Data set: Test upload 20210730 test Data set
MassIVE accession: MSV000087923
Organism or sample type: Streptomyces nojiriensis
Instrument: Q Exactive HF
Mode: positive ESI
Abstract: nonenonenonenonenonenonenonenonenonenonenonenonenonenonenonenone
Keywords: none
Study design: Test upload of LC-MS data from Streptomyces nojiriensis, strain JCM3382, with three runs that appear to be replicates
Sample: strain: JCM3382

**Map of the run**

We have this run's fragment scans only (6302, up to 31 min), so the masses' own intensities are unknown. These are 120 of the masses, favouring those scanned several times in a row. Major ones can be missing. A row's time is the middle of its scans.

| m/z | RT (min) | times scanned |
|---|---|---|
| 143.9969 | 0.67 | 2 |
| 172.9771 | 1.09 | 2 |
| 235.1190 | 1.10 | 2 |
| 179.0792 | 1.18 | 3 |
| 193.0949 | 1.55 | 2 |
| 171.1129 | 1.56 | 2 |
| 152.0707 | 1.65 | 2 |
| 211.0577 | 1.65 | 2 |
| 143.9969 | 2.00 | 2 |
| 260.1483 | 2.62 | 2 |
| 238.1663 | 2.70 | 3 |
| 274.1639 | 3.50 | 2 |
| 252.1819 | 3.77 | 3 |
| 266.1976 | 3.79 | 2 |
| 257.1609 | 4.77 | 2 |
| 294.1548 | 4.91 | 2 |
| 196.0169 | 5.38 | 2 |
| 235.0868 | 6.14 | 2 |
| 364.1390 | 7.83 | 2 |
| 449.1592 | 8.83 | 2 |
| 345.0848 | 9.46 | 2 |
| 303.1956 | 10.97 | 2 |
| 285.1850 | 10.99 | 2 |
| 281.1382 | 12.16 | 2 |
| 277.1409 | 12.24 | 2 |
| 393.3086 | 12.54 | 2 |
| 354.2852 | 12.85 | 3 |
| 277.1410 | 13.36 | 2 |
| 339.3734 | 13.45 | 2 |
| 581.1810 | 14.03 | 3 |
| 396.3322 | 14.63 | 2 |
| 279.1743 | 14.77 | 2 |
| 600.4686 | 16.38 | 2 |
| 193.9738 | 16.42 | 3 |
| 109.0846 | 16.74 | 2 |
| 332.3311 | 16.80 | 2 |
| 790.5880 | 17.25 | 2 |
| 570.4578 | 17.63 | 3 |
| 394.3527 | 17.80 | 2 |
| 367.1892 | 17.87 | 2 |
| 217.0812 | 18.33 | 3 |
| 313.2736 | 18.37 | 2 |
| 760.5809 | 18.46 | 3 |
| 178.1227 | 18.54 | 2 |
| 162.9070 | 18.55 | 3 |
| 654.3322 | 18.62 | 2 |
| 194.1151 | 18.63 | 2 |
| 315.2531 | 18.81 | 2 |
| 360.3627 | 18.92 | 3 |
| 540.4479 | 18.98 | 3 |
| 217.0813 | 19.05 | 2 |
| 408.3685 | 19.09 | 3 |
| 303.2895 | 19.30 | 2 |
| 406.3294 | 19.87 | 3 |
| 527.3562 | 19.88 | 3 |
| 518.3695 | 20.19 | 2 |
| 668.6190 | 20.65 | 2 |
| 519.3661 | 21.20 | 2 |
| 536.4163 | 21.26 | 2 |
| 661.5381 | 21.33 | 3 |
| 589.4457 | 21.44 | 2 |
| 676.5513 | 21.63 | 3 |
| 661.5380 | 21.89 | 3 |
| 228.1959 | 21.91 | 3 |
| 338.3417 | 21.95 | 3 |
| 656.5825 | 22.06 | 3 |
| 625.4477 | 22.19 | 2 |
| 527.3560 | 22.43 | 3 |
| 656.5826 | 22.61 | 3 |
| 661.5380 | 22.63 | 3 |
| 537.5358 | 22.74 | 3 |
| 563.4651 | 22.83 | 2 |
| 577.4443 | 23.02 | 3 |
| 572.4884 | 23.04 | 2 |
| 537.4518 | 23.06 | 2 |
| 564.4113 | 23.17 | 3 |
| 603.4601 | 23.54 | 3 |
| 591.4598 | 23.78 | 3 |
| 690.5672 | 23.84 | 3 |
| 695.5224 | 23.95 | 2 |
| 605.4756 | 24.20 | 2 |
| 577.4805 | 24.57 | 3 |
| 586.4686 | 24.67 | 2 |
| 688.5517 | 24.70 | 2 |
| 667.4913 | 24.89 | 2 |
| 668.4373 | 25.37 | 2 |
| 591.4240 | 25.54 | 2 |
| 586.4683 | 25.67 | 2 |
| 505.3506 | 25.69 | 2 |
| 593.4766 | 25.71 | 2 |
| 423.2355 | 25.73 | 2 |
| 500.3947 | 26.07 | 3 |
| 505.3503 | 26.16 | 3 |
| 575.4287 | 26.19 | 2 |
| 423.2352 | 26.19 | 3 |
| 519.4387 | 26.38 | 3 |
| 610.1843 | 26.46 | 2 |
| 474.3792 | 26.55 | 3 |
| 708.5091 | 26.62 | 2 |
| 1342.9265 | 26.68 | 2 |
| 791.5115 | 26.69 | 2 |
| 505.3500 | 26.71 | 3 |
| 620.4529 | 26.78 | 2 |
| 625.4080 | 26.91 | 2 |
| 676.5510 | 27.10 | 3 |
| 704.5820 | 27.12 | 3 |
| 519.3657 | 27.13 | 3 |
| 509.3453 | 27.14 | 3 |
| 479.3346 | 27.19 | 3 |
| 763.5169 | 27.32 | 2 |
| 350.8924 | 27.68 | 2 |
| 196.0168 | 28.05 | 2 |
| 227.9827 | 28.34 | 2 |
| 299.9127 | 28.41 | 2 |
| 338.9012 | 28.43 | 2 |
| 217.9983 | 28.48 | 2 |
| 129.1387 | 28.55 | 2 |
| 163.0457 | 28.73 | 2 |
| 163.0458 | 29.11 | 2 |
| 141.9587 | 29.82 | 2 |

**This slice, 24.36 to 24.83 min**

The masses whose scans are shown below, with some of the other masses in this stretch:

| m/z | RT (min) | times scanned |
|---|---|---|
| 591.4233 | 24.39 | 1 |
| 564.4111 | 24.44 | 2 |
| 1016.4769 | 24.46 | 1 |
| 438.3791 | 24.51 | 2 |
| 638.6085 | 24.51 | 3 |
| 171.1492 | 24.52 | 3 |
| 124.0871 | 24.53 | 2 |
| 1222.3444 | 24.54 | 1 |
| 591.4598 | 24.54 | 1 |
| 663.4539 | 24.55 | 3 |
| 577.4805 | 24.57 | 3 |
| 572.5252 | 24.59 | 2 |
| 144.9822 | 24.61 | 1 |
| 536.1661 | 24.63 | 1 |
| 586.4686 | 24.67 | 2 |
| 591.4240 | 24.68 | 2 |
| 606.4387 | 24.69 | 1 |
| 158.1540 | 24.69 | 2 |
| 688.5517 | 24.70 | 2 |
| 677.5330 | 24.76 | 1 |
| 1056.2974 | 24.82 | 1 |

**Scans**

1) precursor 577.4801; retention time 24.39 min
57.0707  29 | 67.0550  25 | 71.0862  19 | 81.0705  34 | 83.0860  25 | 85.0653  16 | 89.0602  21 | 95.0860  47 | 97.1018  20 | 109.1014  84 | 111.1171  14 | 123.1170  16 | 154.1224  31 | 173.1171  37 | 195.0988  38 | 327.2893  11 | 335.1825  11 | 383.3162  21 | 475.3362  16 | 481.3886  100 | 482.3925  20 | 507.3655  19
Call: Small ions: 173.1171 C9H17O3+, 123.1170 C9H15+, 111.1171 C8H15+, 109.1014 C8H13+, 97.1018 C7H13+, 95.0860 C7H11+, 89.0602 C4H9O2+, 85.0653 C5H9O+, 83.0860 C6H11+, 81.0705 C6H9+. Possible markers: 89.0602 (polyethylene glycol unit).

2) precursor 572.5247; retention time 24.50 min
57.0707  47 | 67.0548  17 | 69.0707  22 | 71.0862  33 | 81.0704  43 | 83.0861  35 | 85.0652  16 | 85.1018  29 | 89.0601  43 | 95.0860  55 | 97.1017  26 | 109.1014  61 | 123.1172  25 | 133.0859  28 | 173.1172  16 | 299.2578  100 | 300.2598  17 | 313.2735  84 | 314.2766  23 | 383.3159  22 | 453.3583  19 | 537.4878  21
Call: Level 3: DG 15:0_16:0 | C34H66O5 | [M+NH4]+. The spectrum gives chain length, not branching or attachment site.
Assigned peaks: m/z 537.4878 C34H65O4+ loss of H2O + NH3; m/z 313.2735 C19H37O3+; m/z 299.2578 C18H35O3+; m/z 173.1172 C9H17O3+; m/z 123.1172 C9H15+; m/z 109.1014 C8H13+; m/z 97.1017 C7H13+; m/z 95.0860 C7H11+; m/z 85.1018 C6H13+; m/z 85.0652 C5H9O+; m/z 83.0861 C6H11+; m/z 81.0704 C6H9+; m/z 71.0862 C5H11+; m/z 69.0707 C5H9+; m/z 67.0548 C5H7+; m/z 57.0707 C4H9+

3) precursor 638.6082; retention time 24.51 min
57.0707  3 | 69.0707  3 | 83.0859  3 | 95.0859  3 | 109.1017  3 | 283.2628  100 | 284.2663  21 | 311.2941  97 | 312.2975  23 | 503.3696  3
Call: Composition C40H80NO4+; not identified further.

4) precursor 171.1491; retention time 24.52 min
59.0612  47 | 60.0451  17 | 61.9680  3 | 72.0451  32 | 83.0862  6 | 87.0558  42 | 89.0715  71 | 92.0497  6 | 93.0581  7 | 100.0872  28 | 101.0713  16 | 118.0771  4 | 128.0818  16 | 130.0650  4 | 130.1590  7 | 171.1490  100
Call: Ion C9H19N2O+, likely [M+H]+ of C9H18N2O; structure open. Estimated probability 0.87.
Assigned peaks: m/z 171.1490 C9H19N2O+ (precursor); m/z 101.0713 C4H9N2O+ loss of C5H10; m/z 93.0581 C6H7N+•; m/z 92.0497 C6H6N+; m/z 89.0715 C3H9N2O+ loss of C6H10; m/z 87.0558 C3H7N2O+ loss of C6H12; m/z 83.0862 C6H11+ loss of C3H8N2O; m/z 72.0451 C3H6NO+ loss of C6H13N; m/z 60.0451 C2H6NO+ loss of C7H13N; m/z 59.0612 C2H7N2+ loss of C7H12O

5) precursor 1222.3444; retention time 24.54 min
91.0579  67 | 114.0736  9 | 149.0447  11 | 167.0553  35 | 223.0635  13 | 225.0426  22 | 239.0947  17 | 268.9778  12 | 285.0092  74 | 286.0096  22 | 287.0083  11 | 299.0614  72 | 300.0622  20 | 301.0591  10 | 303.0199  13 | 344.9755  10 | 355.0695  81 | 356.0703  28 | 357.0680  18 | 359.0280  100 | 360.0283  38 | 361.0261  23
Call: Likely siloxane background ion. Estimated probability 0.95.

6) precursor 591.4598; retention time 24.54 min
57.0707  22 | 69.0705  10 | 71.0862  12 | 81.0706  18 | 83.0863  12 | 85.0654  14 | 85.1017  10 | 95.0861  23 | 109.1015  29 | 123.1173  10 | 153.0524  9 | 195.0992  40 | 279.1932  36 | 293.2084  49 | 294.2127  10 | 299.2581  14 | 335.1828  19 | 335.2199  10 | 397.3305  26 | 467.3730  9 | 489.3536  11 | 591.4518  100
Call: Small ions: 123.1173 C9H15+, 109.1015 C8H13+, 95.0861 C7H11+, 85.1017 C6H13+, 85.0654 C5H9O+.

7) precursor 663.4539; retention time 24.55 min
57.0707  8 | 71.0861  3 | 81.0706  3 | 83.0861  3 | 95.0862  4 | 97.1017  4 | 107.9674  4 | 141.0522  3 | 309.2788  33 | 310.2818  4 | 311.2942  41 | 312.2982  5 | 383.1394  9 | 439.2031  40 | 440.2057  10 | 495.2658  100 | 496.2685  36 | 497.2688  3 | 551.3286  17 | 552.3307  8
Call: Ion C42H64O4P+, likely [M+H]+ of C42H63O4P; structure open. Estimated probability 0.81.
Chance of each structure for C42H63O4P [M+H]+: Tris(2,4-di-tert-butylphenyl)phosphate, CC(C)(C)c1ccc(OP(=O)(Oc2ccc(C(C)(C)C)cc2C(C)(C)C)Oc2ccc(C(C)(C)C)cc2C(C)(C)C)c(C(C)(C)C)c1 (15%); tris(2,6-ditert-butylphenyl) phosphate, CC(C)(C)c1cccc(C(C)(C)C)c1OP(=O)(Oc1c(C(C)(C)C)cccc1C(C)(C)C)Oc1c(C(C)(C)C)cccc1C(C)(C)C (4%); other (81%)
Assigned peaks: m/z 551.3286 C34H48O4P+ loss of C8H16; m/z 495.2658 C30H40O4P+ loss of C12H24; m/z 439.2031 C26H32O4P+; m/z 95.0862 C7H11+; m/z 57.0707 C4H9+

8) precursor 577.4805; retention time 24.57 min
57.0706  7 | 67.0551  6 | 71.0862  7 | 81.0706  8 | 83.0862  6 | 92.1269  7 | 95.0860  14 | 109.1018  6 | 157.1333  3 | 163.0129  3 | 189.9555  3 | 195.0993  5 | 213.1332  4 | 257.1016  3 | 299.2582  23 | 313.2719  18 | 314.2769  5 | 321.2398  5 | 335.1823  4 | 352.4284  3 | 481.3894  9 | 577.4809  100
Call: Appears at about the same time as scan 2, and the two masses fit one molecule, C34H66O5, as [M+NH4]+ there and [M+Na]+ here. So this ion is probably C34H66NaO5+.
Assigned peaks: m/z 577.4809 C34H66NaO5+ (precursor); m/z 321.2398 C18H34NaO3+; m/z 299.2582 C18H35O3+; m/z 195.0993 C9H16NaO3+; m/z 109.1018 C8H13+; m/z 95.0860 C7H11+; m/z 83.0862 C6H11+; m/z 81.0706 C6H9+; m/z 71.0862 C5H11+; m/z 67.0551 C5H7+; m/z 57.0706 C4H9+

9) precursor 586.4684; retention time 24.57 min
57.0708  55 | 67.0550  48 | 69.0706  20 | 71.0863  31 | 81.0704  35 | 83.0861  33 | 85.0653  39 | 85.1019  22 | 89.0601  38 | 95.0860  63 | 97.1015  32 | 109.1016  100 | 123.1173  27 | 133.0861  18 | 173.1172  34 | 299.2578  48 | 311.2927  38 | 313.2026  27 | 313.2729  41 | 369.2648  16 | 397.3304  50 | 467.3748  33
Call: Tentative composition C33H64NO7+.
Assigned peaks: m/z 467.3748 C28H51O5+ loss of C5H13NO2; m/z 369.2648 C21H37O5+; m/z 313.2026 C17H29O5+; m/z 299.2578 C18H35O3+; m/z 173.1172 C9H17O3+; m/z 123.1173 C9H15+; m/z 109.1016 C8H13+; m/z 97.1015 C7H13+; m/z 95.0860 C7H11+; m/z 85.1019 C6H13+; m/z 85.0653 C5H9O+; m/z 83.0861 C6H11+; m/z 81.0704 C6H9+; m/z 71.0863 C5H11+; m/z 69.0706 C5H9+; m/z 67.0550 C5H7+; m/z 57.0708 C4H9+

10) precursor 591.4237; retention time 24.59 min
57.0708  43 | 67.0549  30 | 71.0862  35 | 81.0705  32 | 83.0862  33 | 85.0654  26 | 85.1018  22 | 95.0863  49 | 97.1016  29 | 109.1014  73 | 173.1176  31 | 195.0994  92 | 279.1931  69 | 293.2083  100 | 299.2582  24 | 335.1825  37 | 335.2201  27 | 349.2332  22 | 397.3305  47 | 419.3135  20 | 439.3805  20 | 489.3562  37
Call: Tentative composition C33H60NaO7+. This ion alone may not settle the call. Estimated probability 0.88.
Assigned peaks: m/z 489.3562 C28H50NaO5+ loss of C5H10O2; m/z 419.3135 C24H44NaO4+ loss of C9H16O3; m/z 397.3305 C22H46NaO4+ loss of C11H14O3; m/z 335.2201 C18H32NaO4+; m/z 299.2582 C18H35O3+; m/z 279.1931 C15H28NaO3+; m/z 195.0994 C9H16NaO3+; m/z 173.1176 C9H17O3+; m/z 109.1014 C8H13+; m/z 97.1016 C7H13+; m/z 95.0863 C7H11+; m/z 85.1018 C6H13+; m/z 85.0654 C5H9O+; m/z 83.0862 C6H11+; m/z 81.0705 C6H9+; m/z 71.0862 C5H11+; m/z 67.0549 C5H7+; m/z 57.0708 C4H9+

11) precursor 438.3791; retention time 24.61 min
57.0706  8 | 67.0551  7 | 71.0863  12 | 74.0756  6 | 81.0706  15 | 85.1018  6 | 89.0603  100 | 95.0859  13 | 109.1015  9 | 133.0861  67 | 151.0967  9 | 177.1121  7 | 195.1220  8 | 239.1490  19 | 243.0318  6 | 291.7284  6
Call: Ion C23H52NO6+, likely [M+NH4]+ of C23H48O6; structure open. Estimated probability 0.86. Likely class: Organooxygen compounds.
Chance of each structure for C23H48O6 [M+NH4]+: 2-[2-[2-[2-(2-tridecoxyethoxy)ethoxy]ethoxy]ethoxy]ethanol, CCCCCCCCCCCCCOCCOCCOCCOCCOCCO (13%); CCCCCCCCCCCC(C)OCCOCCOCCOCCOCCO (in silico) (8%); CCCCCCCC(CCCCC)OCCOCCOCCOCCOCCO (3%); other (76%)
Assigned peaks: m/z 239.1490 C10H23O6+ loss of C13H29N; m/z 151.0967 C6H15O4+; m/z 109.1015 C8H13+; m/z 95.0859 C7H11+; m/z 85.1018 C6H13+; m/z 81.0706 C6H9+; m/z 71.0863 C5H11+; m/z 67.0551 C5H7+; m/z 57.0706 C4H9+

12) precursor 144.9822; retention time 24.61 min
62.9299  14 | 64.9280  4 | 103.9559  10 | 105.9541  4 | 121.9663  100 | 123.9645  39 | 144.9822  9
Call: Likely inorganic or metal-containing ion. Estimated probability 0.80.

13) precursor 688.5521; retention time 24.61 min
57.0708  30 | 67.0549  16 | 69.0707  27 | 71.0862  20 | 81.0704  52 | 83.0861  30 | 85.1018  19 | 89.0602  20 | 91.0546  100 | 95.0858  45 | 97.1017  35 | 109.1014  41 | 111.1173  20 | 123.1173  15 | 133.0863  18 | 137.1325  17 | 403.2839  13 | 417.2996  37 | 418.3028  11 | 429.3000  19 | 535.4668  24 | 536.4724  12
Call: Ion C42H74NO6+, likely [M+NH4]+ of C42H70O6; structure open. Estimated probability 0.75.
Assigned peaks: m/z 429.3000 C27H41O4+; m/z 417.2996 C26H41O4+; m/z 137.1325 C10H17+; m/z 123.1173 C9H15+; m/z 111.1173 C8H15+; m/z 109.1014 C8H13+; m/z 97.1017 C7H13+; m/z 95.0858 C7H11+; m/z 91.0546 C7H7+; m/z 85.1018 C6H13+; m/z 83.0861 C6H11+; m/z 81.0704 C6H9+; m/z 71.0862 C5H11+; m/z 69.0707 C5H9+; m/z 67.0549 C5H7+; m/z 57.0708 C4H9+

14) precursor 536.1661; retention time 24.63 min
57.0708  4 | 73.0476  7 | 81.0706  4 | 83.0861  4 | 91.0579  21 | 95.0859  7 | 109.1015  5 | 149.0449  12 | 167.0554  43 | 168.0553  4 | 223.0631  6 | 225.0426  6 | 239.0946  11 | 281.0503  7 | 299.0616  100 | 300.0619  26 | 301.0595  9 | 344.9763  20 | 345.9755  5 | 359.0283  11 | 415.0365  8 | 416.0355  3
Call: Likely siloxane background ion. Estimated probability 0.95.

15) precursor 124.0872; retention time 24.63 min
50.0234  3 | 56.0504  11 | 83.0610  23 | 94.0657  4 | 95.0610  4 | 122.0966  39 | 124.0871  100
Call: Composition C6H10N3+; not identified further.

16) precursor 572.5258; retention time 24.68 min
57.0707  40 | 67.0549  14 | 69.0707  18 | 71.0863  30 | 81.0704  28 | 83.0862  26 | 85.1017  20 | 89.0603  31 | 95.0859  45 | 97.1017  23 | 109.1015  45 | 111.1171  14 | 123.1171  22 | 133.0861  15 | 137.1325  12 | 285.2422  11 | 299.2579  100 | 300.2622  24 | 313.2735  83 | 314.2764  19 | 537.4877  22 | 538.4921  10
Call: The fragments point to diacylglycerol: DG 15:0_16:0, C34H66O5, [M+NH4]+.
Assigned peaks: m/z 537.4877 C34H65O4+ loss of H2O + NH3; m/z 313.2735 C19H37O3+; m/z 299.2579 C18H35O3+; m/z 285.2422 C17H33O3+; m/z 137.1325 C10H17+; m/z 123.1171 C9H15+; m/z 111.1171 C8H15+; m/z 109.1015 C8H13+; m/z 97.1017 C7H13+; m/z 95.0859 C7H11+; m/z 85.1017 C6H13+; m/z 83.0862 C6H11+; m/z 81.0704 C6H9+; m/z 71.0863 C5H11+; m/z 69.0707 C5H9+; m/z 67.0549 C5H7+; m/z 57.0707 C4H9+

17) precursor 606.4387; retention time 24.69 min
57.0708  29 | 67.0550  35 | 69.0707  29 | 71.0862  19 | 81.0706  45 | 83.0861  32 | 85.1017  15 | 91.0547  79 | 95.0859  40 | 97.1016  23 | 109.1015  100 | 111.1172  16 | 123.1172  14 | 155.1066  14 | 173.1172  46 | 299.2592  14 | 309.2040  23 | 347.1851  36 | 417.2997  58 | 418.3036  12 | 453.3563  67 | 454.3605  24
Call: Small ions: 173.1172 C9H17O3+, 155.1066 C9H15O2+, 123.1172 C9H15+, 111.1172 C8H15+, 109.1015 C8H13+, 97.1016 C7H13+, 95.0859 C7H11+, 91.0547 C7H7+, 85.1017 C6H13+, 83.0861 C6H11+. Possible markers: 91.0547 (benzyl or tropylium).

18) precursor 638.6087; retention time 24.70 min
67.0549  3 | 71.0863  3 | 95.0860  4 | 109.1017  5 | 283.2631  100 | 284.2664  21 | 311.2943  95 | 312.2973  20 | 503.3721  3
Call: Composition C40H80NO4+; not identified further. Estimated probability 0.95.
Assigned peaks: m/z 311.2943 C20H39O2+; m/z 283.2631 C18H35O2+; m/z 109.1017 C8H13+

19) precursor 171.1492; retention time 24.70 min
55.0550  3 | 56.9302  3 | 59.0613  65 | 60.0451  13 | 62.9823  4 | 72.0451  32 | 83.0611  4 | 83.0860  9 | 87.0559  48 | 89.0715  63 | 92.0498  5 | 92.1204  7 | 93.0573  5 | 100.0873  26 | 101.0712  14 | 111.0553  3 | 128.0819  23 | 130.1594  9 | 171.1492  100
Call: Ion C9H19N2O+, likely [M+H]+ of C9H18N2O; structure open. Estimated probability 0.87.
Assigned peaks: m/z 171.1492 C9H19N2O+ (precursor); m/z 101.0712 C4H9N2O+ loss of C5H10; m/z 92.0498 C6H6N+; m/z 89.0715 C3H9N2O+ loss of C6H10; m/z 87.0559 C3H7N2O+ loss of C6H12; m/z 83.0860 C6H11+ loss of C3H8N2O; m/z 83.0611 C4H7N2+ loss of C5H12O; m/z 72.0451 C3H6NO+ loss of C6H13N; m/z 60.0451 C2H6NO+ loss of C7H13N; m/z 59.0613 C2H7N2+ loss of C7H12O; m/z 55.0550 C4H7+ loss of C5H12N2O

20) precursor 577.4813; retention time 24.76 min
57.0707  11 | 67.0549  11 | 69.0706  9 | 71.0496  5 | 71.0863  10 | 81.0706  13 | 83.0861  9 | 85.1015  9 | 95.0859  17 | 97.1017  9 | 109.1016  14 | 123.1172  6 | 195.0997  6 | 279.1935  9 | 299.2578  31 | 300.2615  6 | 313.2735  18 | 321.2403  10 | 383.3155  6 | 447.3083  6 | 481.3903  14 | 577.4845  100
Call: This mass peaks at the same time as that of scan 2, and together they fit one molecule, C34H66O5, as [M+NH4]+ there and [M+Na]+ here. That would make the ion C34H66NaO5+.
Assigned peaks: m/z 577.4845 C34H66NaO5+ (precursor); m/z 383.3155 C23H43O4+ loss of C11H23NaO; m/z 321.2403 C18H34NaO3+; m/z 313.2735 C19H37O3+; m/z 299.2578 C18H35O3+; m/z 279.1935 C15H28NaO3+; m/z 195.0997 C9H16NaO3+; m/z 123.1172 C9H15+; m/z 109.1016 C8H13+; m/z 97.1017 C7H13+; m/z 95.0859 C7H11+; m/z 85.1015 C6H13+; m/z 83.0861 C6H11+; m/z 81.0706 C6H9+; m/z 71.0863 C5H11+; m/z 71.0496 C4H7O+; m/z 69.0706 C5H9+; m/z 67.0549 C5H7+; m/z 57.0707 C4H9+

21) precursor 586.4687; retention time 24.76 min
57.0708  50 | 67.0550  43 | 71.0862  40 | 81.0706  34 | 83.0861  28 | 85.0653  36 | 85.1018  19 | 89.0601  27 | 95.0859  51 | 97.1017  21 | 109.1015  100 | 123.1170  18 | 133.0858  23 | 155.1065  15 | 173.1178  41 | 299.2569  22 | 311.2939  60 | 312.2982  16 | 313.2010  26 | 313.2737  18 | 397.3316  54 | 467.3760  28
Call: Tentative composition C33H64NO7+. Estimated probability 0.89.
Assigned peaks: m/z 467.3760 C31H49NO2+•; m/z 397.3316 C24H45O4+ loss of C9H19NO3; m/z 313.2737 C19H37O3+; m/z 313.2010 C17H29O5+; m/z 173.1178 C9H17O3+; m/z 155.1065 C9H15O2+; m/z 123.1170 C9H15+; m/z 109.1015 C8H13+; m/z 97.1017 C7H13+; m/z 95.0859 C7H11+; m/z 85.1018 C6H13+; m/z 85.0653 C5H9O+; m/z 83.0861 C6H11+; m/z 81.0706 C6H9+; m/z 71.0862 C5H11+; m/z 67.0550 C5H7+; m/z 57.0708 C4H9+

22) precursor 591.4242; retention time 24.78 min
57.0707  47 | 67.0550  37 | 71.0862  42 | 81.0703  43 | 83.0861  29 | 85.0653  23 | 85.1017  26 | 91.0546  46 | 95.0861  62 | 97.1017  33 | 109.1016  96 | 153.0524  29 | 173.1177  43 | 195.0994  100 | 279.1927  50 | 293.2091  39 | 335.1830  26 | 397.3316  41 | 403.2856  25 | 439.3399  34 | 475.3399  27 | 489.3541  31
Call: Tentative composition C33H60NaO7+.
Assigned peaks: m/z 475.3399 C27H48NaO5+ loss of C6H12O2; m/z 439.3399 C24H48NaO5+ loss of C9H12O2; m/z 397.3316 C24H45O4+ loss of C9H15NaO3; m/z 335.1830 C17H28NaO5+; m/z 293.2091 C16H30NaO3+; m/z 279.1927 C15H28NaO3+; m/z 195.0994 C9H16NaO3+; m/z 173.1177 C9H17O3+; m/z 153.0524 C6H10NaO3+; m/z 109.1016 C8H13+; m/z 97.1017 C7H13+; m/z 95.0861 C7H11+; m/z 91.0546 C7H7+; m/z 85.1017 C6H13+; m/z 85.0653 C5H9O+; m/z 83.0861 C6H11+; m/z 81.0703 C6H9+; m/z 71.0862 C5H11+; m/z 67.0550 C5H7+; m/z 57.0707 C4H9+

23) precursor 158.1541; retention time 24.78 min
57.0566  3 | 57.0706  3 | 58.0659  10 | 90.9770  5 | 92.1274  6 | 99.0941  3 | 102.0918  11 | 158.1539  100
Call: Composition C9H20NO+; not identified further. May be an in-source fragment. Estimated probability 1.00.
Assigned peaks: m/z 158.1539 C9H20NO+ (precursor); m/z 102.0918 C5H12NO+ loss of C4H8; m/z 58.0659 C3H8N+ loss of C6H12O; m/z 57.0706 C4H9+ loss of C5H11NO

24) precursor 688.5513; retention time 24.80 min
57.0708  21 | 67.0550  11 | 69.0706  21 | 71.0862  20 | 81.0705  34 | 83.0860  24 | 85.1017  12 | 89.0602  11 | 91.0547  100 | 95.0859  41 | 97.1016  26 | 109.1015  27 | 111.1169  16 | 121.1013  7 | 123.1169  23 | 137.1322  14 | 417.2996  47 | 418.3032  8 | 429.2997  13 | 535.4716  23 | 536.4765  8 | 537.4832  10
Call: Ion C42H74NO6+, likely [M+NH4]+ of C42H70O6; structure open. Estimated probability 0.76.
Assigned peaks: m/z 429.2997 C27H41O4+; m/z 417.2996 C26H41O4+; m/z 137.1322 C10H17+; m/z 123.1169 C9H15+; m/z 121.1013 C9H13+; m/z 111.1169 C8H15+; m/z 109.1015 C8H13+; m/z 97.1016 C7H13+; m/z 95.0859 C7H11+; m/z 91.0547 C7H7+; m/z 85.1017 C6H13+; m/z 83.0860 C6H11+; m/z 81.0705 C6H9+; m/z 71.0862 C5H11+; m/z 69.0706 C5H9+; m/z 67.0550 C5H7+; m/z 57.0708 C4H9+

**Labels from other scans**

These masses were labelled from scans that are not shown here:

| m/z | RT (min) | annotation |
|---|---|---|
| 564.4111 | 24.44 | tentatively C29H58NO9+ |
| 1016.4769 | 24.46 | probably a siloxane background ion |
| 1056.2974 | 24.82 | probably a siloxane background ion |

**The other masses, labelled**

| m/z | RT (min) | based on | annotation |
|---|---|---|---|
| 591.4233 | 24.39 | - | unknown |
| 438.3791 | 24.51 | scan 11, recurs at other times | probably C23H48O6 [M+NH4]+ (perhaps background, or a peak's tail) |
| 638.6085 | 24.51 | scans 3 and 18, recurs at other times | probably C40H80NO4+ (perhaps background, or a peak's tail) |
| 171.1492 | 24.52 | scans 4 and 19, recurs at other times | probably C9H18N2O [M+H]+ (perhaps background, or a peak's tail) |
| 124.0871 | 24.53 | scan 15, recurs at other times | probably C6H10N3+ (perhaps background, or a peak's tail) |
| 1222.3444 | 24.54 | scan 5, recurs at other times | probably a siloxane background ion (perhaps background, or a peak's tail) |
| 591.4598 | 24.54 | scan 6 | unknown |
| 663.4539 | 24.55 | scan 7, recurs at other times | probably C42H63O4P [M+H]+ (perhaps background, or a peak's tail) |
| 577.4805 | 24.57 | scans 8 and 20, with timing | probably [M+Na]+ of the molecule that gives 572.5252 (DG 15:0_16:0) |
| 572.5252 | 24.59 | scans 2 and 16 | DG 15:0_16:0, C34H66O5 [M+NH4]+ |
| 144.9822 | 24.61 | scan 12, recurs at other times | probably an inorganic or metal-containing ion (perhaps background, or a peak's tail) |
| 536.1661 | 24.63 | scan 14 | probably a siloxane background ion |
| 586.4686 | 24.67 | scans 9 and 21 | tentatively C33H64NO7+ |
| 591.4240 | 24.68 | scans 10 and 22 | tentatively C33H60NaO7+ |
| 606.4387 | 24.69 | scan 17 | unknown |
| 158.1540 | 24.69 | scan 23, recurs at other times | C9H20NO+ (perhaps background, or a peak's tail) |
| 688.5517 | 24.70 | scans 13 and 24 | probably C42H70O6 [M+NH4]+ |
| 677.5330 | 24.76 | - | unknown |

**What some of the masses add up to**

- At 24.59 min, 2 masses probably come from one molecule, DG 15:0_16:0 (C34H66O5): 572.5252 [M+NH4]+ and 577.4805 [M+Na]+.